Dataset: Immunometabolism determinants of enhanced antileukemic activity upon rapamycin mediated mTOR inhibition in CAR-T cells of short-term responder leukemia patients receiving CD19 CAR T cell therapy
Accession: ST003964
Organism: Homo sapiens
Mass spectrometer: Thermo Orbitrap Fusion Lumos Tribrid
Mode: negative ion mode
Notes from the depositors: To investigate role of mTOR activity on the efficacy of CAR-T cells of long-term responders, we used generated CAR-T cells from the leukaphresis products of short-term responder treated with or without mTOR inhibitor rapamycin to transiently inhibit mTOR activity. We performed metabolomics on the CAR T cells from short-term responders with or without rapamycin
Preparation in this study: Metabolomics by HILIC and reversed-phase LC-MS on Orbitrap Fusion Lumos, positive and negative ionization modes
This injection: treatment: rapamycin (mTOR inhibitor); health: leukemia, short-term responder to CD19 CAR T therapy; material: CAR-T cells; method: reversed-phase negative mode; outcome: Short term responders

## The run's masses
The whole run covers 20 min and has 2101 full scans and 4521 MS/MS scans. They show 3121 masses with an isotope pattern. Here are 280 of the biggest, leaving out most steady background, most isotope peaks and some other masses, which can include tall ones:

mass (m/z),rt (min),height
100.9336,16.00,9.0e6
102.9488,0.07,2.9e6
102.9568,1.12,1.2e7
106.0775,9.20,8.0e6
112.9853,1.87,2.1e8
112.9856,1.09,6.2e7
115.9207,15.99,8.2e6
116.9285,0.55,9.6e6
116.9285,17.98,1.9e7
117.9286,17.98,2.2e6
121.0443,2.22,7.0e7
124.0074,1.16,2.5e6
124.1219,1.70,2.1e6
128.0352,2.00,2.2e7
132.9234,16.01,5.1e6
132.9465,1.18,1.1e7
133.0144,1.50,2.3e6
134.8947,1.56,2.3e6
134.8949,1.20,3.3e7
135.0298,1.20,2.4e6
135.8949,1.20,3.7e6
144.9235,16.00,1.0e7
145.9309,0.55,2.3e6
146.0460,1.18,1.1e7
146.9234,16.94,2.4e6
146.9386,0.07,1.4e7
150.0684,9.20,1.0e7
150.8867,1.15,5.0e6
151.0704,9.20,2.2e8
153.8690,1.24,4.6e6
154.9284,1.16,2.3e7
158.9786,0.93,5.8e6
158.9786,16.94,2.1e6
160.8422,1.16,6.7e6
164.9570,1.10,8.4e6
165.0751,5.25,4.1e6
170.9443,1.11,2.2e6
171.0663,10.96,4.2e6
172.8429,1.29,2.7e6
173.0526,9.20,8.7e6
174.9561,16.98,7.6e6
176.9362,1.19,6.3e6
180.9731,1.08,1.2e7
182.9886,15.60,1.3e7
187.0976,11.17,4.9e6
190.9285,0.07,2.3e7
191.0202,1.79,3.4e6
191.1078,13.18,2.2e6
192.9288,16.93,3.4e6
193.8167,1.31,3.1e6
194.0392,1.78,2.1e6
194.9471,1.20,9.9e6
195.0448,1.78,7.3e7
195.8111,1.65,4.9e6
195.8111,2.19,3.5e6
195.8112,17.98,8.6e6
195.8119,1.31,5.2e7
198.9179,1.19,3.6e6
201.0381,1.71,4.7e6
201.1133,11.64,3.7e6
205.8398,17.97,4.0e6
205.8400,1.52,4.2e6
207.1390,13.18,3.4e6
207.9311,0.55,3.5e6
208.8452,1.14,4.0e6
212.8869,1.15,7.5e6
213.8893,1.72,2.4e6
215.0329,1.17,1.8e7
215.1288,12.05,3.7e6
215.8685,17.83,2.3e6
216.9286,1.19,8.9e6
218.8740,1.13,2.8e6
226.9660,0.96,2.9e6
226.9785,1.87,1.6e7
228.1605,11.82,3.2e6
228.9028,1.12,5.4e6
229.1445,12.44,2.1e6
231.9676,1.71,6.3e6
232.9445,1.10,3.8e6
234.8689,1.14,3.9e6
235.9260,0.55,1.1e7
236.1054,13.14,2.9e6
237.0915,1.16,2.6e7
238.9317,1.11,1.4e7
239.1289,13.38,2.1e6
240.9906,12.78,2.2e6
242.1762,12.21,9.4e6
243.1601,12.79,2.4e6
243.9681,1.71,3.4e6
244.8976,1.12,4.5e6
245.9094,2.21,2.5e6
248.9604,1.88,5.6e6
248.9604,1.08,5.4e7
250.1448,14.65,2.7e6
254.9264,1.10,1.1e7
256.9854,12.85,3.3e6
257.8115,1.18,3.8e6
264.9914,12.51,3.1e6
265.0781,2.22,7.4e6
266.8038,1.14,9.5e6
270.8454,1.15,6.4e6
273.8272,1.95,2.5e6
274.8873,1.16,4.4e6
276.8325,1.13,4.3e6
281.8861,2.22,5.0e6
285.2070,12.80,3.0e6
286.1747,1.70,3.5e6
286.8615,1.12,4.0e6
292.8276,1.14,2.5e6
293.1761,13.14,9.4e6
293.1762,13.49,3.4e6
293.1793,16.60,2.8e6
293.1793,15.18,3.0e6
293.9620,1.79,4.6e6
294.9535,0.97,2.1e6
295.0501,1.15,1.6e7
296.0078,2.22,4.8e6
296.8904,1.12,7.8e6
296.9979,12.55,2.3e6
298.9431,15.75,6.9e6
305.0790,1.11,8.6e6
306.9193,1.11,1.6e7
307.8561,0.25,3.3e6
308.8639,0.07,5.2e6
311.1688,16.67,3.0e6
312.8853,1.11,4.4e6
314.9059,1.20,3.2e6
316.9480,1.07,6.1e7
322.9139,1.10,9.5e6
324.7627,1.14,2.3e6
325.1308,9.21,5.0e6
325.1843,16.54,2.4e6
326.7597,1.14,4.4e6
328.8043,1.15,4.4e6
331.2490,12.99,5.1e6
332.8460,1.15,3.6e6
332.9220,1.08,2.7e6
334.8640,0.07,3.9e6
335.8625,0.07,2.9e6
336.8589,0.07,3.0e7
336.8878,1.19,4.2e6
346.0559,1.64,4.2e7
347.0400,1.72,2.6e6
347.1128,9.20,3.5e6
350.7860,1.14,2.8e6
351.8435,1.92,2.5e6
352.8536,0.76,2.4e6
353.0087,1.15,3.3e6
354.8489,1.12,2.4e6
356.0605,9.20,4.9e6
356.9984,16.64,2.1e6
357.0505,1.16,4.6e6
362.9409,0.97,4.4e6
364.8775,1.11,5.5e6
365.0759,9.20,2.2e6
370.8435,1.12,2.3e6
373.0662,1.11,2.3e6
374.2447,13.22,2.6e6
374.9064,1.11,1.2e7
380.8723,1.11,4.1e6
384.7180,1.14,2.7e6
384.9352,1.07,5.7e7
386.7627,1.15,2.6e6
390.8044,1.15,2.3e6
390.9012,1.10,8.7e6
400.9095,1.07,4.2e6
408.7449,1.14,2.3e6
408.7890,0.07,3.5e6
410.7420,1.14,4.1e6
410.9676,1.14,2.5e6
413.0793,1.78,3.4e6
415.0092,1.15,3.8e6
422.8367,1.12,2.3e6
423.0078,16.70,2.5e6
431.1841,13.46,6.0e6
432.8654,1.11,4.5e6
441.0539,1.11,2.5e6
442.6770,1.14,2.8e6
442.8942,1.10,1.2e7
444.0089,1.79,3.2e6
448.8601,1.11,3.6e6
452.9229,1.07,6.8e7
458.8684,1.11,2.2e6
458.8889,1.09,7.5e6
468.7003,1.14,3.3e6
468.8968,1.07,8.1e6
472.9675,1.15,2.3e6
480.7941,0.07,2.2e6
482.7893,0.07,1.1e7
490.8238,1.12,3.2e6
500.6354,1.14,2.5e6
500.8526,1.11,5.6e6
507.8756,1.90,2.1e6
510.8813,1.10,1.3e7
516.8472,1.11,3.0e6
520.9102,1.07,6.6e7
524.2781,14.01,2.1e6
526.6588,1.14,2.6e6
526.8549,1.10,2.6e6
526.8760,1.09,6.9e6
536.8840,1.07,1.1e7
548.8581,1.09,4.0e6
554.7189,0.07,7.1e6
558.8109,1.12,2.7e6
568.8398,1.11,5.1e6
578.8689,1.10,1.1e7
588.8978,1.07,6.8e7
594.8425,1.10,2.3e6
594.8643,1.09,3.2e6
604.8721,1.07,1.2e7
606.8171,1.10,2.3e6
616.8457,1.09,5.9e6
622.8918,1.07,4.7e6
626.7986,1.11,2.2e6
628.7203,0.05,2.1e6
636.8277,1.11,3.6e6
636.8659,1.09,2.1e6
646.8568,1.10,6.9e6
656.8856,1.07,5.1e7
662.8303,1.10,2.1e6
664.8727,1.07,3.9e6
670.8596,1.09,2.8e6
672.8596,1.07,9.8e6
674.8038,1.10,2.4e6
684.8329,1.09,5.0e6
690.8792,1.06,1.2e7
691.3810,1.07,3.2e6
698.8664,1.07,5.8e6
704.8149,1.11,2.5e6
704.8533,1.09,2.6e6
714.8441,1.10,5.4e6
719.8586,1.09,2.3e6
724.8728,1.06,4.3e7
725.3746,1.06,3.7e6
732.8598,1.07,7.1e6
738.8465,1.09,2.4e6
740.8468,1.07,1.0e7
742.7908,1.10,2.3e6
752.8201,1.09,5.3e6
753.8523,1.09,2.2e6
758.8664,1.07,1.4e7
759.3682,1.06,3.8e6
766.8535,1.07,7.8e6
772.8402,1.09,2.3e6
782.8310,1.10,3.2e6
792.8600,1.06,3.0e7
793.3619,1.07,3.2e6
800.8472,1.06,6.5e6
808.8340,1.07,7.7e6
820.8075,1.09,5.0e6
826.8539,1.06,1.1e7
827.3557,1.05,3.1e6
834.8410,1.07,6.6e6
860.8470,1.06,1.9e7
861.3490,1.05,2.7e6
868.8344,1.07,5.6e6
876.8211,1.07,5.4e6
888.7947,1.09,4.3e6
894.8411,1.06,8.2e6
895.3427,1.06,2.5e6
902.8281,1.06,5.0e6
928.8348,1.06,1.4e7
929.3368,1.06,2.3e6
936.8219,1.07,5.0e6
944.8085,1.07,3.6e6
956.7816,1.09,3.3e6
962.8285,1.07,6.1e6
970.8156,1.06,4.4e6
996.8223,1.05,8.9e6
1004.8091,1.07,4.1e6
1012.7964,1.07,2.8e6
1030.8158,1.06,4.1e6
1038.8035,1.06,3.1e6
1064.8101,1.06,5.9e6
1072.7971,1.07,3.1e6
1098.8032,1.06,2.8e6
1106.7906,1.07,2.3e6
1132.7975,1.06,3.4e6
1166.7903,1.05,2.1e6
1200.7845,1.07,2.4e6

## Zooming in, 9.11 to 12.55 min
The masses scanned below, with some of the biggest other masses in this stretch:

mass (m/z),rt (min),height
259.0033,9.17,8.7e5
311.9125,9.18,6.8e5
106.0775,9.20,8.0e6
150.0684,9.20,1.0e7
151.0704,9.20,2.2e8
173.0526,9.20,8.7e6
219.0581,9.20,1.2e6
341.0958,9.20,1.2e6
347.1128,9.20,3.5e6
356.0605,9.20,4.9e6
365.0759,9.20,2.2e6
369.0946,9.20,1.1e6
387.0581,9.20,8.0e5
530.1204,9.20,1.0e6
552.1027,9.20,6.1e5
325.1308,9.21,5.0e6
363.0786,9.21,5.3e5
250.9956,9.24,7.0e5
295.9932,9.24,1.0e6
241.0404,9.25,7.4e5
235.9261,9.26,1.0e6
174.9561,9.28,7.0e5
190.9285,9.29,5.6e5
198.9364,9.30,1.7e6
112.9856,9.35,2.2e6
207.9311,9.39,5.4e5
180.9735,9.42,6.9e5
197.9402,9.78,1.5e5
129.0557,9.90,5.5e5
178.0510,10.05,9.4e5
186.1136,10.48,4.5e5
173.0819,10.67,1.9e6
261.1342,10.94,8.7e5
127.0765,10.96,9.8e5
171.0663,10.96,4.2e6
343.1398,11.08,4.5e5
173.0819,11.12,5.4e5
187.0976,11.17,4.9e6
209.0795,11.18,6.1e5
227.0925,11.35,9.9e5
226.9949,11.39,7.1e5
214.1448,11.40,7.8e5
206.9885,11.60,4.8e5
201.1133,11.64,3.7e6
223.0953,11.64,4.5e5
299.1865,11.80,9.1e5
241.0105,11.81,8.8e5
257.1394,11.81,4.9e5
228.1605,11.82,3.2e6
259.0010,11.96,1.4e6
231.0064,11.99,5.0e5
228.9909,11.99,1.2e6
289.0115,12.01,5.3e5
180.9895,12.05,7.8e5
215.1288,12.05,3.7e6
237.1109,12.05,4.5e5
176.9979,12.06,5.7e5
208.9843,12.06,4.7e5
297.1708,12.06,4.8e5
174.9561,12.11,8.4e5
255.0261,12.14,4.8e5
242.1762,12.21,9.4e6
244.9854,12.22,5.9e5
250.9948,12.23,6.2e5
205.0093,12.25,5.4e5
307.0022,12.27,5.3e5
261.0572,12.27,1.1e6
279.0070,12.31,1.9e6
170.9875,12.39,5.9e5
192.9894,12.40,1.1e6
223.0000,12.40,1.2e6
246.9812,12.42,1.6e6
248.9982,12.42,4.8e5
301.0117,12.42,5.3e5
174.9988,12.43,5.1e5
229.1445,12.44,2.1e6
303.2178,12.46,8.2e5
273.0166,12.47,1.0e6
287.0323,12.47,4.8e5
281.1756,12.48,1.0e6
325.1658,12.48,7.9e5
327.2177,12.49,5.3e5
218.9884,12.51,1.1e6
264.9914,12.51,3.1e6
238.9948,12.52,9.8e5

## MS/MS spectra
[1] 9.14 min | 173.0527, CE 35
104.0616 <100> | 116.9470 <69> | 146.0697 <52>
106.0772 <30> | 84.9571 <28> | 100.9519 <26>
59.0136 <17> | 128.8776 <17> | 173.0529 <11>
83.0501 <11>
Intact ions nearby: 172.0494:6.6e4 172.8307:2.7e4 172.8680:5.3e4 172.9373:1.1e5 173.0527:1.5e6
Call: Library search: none. Formula: undetermined.

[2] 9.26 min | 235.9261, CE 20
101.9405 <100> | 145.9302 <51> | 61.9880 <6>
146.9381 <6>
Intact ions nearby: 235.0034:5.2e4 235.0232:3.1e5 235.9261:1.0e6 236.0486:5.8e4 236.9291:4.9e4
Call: Reads as inorganic or metal-containing ion.

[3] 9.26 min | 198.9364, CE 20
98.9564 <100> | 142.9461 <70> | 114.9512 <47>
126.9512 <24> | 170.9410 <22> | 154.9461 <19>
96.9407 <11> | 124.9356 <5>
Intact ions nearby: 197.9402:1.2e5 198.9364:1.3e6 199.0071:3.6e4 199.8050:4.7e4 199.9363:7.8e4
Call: Reads as inorganic or metal-containing ion.

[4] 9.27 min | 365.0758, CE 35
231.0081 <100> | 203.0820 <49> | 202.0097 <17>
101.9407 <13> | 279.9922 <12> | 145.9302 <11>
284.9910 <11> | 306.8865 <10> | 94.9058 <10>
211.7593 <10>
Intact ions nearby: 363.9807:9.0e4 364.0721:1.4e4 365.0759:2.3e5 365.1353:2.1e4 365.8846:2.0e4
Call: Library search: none. Tentative formulas, best first: C12H18N2O9P-, score 0.32.

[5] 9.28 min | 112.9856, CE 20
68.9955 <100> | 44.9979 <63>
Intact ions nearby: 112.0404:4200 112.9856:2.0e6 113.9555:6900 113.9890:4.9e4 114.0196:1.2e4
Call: Likely Trifluoroacetic acid, O=C(O)C(F)(F)F (C2HF3O2, [M-H]-). Likely class: Carboxylic acids and derivatives.
Possible structures for C2HF3O2 [M-H]- (probability): Trifluoroacetic acid, O=C(O)C(F)(F)F: 0.81 | other: 0.19

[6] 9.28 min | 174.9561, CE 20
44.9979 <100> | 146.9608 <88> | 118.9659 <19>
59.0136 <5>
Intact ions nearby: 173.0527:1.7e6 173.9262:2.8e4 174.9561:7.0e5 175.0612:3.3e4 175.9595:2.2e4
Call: Reads as inorganic or metal-containing ion.

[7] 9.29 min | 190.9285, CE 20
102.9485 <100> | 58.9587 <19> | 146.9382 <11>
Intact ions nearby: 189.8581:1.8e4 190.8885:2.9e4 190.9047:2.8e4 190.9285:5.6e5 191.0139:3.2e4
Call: Reads as inorganic or metal-containing ion.

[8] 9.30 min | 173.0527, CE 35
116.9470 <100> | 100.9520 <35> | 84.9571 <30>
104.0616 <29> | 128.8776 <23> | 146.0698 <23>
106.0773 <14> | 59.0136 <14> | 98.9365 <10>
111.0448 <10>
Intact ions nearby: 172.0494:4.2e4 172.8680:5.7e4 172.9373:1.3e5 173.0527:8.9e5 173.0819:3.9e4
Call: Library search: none. Formula: undetermined.

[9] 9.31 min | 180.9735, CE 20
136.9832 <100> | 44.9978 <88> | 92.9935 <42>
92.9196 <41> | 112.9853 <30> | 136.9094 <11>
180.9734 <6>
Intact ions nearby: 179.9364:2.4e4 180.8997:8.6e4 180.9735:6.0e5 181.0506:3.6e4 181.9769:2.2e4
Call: Reads as inorganic or metal-containing ion.

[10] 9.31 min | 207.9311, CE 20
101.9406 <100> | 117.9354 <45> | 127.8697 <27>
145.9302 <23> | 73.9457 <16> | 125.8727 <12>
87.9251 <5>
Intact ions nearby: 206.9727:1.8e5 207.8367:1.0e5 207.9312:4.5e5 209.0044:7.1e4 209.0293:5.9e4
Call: Reads as inorganic or metal-containing ion.

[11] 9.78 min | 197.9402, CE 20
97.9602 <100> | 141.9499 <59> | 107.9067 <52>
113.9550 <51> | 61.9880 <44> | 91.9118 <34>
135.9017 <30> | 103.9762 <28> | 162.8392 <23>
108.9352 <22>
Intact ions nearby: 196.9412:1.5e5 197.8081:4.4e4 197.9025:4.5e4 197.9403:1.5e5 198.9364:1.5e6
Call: Reads as inorganic or metal-containing ion.

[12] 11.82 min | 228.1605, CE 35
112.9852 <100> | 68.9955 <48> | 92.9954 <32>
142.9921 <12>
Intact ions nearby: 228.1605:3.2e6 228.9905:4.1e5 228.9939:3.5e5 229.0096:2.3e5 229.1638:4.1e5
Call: The ion is C12H22NO3-. This scan alone may not settle the call. Some main peaks are unassigned, so the spectrum may be mixed.

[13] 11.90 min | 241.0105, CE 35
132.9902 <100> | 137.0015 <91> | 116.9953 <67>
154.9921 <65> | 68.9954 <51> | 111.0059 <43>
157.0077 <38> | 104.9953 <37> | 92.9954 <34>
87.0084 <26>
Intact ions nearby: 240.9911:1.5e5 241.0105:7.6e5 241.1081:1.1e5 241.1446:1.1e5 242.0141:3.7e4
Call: The ion is C6H4F7O2-.

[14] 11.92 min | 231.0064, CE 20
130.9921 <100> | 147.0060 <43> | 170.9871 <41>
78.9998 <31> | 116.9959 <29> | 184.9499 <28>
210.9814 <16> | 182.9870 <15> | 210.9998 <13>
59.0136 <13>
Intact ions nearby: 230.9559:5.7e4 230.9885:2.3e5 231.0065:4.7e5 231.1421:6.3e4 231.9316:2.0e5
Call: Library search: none. Formula: undetermined. The spectrum may be mixed.

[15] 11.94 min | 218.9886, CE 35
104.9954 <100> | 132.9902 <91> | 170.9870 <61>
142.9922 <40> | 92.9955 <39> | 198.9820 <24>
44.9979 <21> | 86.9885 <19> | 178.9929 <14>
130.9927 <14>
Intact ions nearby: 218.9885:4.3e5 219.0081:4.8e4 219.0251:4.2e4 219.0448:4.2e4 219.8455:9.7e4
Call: Ion C6HF6O2-, likely [M-H]- of C6H2F6O2; structure open.

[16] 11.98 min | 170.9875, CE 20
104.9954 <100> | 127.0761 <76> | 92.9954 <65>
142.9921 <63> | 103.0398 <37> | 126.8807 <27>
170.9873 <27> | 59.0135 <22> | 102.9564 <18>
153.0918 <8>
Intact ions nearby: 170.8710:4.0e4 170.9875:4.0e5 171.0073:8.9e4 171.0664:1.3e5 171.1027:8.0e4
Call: Tentative composition C5F5O-. This scan alone may not settle the call. The spectrum may be mixed.
Possible structures for C5HF5O [M-H]- (probability): 3,4,4,5,5-pentafluorocyclopent-2-en-1-one, O=C1C=C(F)C(F)(F)C1(F)F: 0.05 | 2,3,4,5,6-pentafluoro-2H-pyran, FC1=C(F)C(F)=C(F)C(F)O1: 0.03 | O=C1C(F)=CC(F)(F)C1(F)F (in silico): 0.03 | other: 0.89

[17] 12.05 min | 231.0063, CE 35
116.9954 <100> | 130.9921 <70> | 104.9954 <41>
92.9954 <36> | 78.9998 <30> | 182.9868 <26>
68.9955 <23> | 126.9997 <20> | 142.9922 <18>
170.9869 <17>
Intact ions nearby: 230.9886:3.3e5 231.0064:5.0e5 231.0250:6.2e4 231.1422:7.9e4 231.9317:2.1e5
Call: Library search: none. Formula: undetermined. The spectrum may be mixed.

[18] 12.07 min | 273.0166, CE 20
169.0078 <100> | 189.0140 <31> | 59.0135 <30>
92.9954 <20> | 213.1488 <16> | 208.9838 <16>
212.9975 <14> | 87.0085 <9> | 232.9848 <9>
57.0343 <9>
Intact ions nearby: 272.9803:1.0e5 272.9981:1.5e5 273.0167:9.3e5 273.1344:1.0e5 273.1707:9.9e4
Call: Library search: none. Formula: undetermined.

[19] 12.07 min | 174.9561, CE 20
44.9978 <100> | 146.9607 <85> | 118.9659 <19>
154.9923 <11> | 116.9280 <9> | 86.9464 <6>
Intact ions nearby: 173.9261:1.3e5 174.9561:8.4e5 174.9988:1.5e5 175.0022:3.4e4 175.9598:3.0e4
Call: Reads as inorganic or metal-containing ion.

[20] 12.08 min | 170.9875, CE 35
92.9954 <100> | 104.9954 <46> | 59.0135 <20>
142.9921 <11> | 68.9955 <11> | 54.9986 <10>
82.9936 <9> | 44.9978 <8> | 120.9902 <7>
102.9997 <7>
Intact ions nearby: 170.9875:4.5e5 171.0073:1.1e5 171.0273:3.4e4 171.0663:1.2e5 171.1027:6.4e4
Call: Tentative composition C5F5O-.

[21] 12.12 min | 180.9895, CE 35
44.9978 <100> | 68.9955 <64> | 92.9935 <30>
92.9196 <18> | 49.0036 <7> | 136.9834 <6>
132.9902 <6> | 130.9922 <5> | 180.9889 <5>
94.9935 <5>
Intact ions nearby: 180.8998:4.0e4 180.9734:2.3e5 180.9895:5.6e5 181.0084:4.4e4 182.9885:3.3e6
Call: Tentative composition C4F7-. Another ion of the same compound would help confirm this. Some main peaks are unassigned, so the spectrum may be mixed.

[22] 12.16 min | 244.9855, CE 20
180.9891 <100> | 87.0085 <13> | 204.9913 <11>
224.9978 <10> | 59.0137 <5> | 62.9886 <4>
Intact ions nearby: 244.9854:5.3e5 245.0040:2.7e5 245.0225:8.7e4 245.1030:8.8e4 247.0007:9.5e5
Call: The ion is C5H3F5NaO4-. Another ion of the same compound would help confirm this.

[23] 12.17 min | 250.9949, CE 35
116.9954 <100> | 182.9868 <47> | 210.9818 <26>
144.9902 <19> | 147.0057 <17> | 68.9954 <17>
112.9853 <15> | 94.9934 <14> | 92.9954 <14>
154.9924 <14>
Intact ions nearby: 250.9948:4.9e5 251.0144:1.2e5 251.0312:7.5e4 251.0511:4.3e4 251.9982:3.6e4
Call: Tentative composition C7H2F7O2-.

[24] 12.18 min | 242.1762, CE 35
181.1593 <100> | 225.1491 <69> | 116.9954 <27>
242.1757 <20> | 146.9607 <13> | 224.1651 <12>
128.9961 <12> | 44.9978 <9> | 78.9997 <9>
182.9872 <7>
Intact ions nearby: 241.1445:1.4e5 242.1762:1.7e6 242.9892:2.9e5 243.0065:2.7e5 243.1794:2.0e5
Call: Ion C13H24NO3-, likely [M-H]- of C13H25NO3; structure open. Likely class: Fatty Acyls.
Possible structures for C13H25NO3 [M-H]- (probability): 13-amino-13-oxotridecanoic acid, NC(=O)CCCCCCCCCCCC(=O)O (in silico): 0.16 | other: 0.84

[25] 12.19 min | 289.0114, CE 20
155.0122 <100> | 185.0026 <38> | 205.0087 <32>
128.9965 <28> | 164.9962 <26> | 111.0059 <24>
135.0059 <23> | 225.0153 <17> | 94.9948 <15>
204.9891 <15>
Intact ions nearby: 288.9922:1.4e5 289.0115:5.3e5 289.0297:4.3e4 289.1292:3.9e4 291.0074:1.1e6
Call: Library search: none. Tentative formulas, best first: C9H5F3N4O2P-, score 0.11.

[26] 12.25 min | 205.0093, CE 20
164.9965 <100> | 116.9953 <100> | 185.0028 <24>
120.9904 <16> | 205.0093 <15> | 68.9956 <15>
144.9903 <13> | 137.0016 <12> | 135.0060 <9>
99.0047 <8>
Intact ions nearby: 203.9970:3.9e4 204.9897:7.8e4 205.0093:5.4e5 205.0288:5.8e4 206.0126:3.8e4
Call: The ion is C6H3F6O-.

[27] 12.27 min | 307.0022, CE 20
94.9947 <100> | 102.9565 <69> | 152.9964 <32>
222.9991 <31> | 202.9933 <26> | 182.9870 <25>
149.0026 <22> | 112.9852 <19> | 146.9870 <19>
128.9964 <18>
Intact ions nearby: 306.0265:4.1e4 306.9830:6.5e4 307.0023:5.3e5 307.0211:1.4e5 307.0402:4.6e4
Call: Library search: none. Formula: undetermined.

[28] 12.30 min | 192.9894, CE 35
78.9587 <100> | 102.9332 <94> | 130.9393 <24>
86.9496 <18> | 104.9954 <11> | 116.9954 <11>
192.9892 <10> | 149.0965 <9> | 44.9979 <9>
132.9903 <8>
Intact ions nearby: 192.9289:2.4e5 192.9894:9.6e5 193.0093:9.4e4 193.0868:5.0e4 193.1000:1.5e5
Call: Tentative composition C5F7-. Another ion of the same compound would help confirm this. Some main peaks are unassigned, so the spectrum may be mixed.

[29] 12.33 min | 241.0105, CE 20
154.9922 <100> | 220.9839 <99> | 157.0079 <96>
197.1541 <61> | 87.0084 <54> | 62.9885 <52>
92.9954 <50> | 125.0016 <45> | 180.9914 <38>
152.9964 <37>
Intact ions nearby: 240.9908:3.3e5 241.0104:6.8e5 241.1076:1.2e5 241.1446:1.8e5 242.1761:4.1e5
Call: The ion is C6H4F7O2-.

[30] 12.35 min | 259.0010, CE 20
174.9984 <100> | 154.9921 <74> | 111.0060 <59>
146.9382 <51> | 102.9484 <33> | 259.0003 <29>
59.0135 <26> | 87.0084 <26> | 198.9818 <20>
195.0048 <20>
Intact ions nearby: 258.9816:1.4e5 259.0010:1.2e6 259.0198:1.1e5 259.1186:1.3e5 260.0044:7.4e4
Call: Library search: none. Formula: undetermined.

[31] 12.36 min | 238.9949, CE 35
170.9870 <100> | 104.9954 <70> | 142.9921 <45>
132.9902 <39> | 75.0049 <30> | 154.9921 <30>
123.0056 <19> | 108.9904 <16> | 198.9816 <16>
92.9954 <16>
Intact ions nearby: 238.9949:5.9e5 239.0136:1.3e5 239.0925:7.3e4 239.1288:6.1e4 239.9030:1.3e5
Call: Tentative composition C6H2F7O2-.

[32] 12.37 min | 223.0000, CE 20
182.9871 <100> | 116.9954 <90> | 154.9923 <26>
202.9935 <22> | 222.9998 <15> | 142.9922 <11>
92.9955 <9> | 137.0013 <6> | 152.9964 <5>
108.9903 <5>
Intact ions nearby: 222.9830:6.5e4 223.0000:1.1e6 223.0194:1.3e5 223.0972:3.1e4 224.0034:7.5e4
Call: Ion C6H2F7O-, likely [M-H]- of C6H3F7O; structure open.

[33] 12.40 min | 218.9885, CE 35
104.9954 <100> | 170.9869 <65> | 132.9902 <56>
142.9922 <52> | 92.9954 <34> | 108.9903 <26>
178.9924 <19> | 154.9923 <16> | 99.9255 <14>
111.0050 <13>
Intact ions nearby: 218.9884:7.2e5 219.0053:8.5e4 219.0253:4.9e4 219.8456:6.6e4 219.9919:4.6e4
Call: The ion is C6HF6O2-.

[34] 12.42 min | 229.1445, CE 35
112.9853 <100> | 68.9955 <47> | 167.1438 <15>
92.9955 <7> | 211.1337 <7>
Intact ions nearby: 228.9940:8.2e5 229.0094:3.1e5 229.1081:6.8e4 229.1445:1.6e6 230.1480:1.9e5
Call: The ion is C12H21O4-. Some main peaks are unassigned, so the spectrum may be mixed.

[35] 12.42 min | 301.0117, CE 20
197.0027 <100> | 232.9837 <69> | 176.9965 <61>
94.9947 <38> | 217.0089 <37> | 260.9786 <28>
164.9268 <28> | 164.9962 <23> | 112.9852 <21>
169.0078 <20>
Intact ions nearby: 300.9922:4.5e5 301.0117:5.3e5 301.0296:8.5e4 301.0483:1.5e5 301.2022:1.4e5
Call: Tentative composition C11H4F7O2-. The spectrum may be mixed.

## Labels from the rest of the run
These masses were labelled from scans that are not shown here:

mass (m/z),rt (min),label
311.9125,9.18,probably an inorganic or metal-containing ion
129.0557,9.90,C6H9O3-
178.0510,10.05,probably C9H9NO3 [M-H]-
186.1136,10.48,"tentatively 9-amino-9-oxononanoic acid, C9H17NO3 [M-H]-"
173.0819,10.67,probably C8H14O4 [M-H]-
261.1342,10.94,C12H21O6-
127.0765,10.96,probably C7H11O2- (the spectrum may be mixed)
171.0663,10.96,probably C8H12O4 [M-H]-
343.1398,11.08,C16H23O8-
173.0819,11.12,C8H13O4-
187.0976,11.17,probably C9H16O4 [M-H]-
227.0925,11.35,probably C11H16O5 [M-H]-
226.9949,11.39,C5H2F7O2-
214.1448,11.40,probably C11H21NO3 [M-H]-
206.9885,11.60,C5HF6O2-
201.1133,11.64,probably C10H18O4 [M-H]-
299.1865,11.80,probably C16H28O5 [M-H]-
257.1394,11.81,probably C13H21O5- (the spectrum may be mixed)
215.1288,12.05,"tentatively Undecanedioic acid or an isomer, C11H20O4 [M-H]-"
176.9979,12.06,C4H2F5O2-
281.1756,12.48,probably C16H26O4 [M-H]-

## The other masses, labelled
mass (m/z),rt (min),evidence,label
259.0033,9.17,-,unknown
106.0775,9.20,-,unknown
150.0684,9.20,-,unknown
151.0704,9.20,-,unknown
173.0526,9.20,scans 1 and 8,unknown
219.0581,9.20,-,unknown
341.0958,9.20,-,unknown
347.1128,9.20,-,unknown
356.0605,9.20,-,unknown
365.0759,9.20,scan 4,unknown
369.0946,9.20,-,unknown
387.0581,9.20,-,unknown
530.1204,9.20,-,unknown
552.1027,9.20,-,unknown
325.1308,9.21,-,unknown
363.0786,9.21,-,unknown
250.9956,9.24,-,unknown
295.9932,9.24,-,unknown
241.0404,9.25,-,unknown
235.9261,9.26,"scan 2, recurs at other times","probably an inorganic or metal-containing ion (perhaps background, or a peak's tail)"
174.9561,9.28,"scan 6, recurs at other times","probably an inorganic or metal-containing ion (perhaps background, or a peak's tail)"
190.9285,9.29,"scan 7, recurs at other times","probably an inorganic or metal-containing ion (perhaps background, or a peak's tail)"
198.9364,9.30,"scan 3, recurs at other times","probably an inorganic or metal-containing ion (perhaps background, or a peak's tail)"
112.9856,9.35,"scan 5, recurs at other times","likely Trifluoroacetic acid, C2HF3O2 [M-H]-, usually a lab contaminant (perhaps background, or a peak's tail)"
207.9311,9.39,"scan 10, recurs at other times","probably an inorganic or metal-containing ion (perhaps background, or a peak's tail)"
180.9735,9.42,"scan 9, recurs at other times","probably an inorganic or metal-containing ion (perhaps background, or a peak's tail)"
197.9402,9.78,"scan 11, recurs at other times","probably an inorganic or metal-containing ion (perhaps background, or a peak's tail)"
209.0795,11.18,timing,probably [M+Na-2H]- of the molecule that gives 187.0976 (C9H16O4)
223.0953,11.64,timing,probably [M+Na-2H]- of the molecule that gives 201.1133 (C10H18O4)
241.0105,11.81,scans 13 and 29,C6H4F7O2-
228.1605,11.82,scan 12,probably C12H22NO3- (the spectrum may be mixed)
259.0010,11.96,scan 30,unknown
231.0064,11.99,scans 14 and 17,unknown
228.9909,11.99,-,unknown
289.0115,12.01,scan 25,unknown
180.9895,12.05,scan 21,tentatively C4F7- (the spectrum may be mixed)
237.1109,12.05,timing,probably [M+Na-2H]- of the molecule that gives 215.1288 (tentatively Undecanedioic acid or an isomer)
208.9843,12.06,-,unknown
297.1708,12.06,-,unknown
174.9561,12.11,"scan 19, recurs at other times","probably an inorganic or metal-containing ion (perhaps background, or a peak's tail)"
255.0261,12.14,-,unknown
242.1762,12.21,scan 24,probably C13H25NO3 [M-H]-
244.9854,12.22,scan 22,probably C5H3F5NaO4-
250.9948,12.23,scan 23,tentatively C7H2F7O2-
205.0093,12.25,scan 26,C6H3F6O-
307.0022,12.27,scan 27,unknown
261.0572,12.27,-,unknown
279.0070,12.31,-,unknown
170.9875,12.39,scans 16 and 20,tentatively C5F5O- (the spectrum may be mixed)
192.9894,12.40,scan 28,tentatively C5F7- (the spectrum may be mixed)
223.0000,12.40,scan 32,probably C6H3F7O [M-H]-
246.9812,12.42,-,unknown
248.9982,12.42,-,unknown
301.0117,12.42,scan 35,tentatively C11H4F7O2- (the spectrum may be mixed)
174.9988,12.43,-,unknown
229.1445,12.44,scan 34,probably C12H21O4- (the spectrum may be mixed)
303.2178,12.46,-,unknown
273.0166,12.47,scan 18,unknown
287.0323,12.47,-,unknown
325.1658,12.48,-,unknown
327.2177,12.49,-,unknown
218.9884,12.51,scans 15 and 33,probably C6H2F6O2 [M-H]-
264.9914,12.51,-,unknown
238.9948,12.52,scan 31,tentatively C6H2F7O2-

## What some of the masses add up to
- At 11.17 min, 2 masses probably come from one molecule, C9H16O4: 187.0976 [M-H]- and 209.0795 [M+Na-2H]-.
- At 11.64 min, 2 masses probably come from one molecule, C10H18O4: 201.1133 [M-H]- and 223.0953 [M+Na-2H]-.
- At 12.05 min, 2 masses probably come from one molecule, tentatively Undecanedioic acid or an isomer (C11H20O4): 215.1288 [M-H]- and 237.1109 [M+Na-2H]-.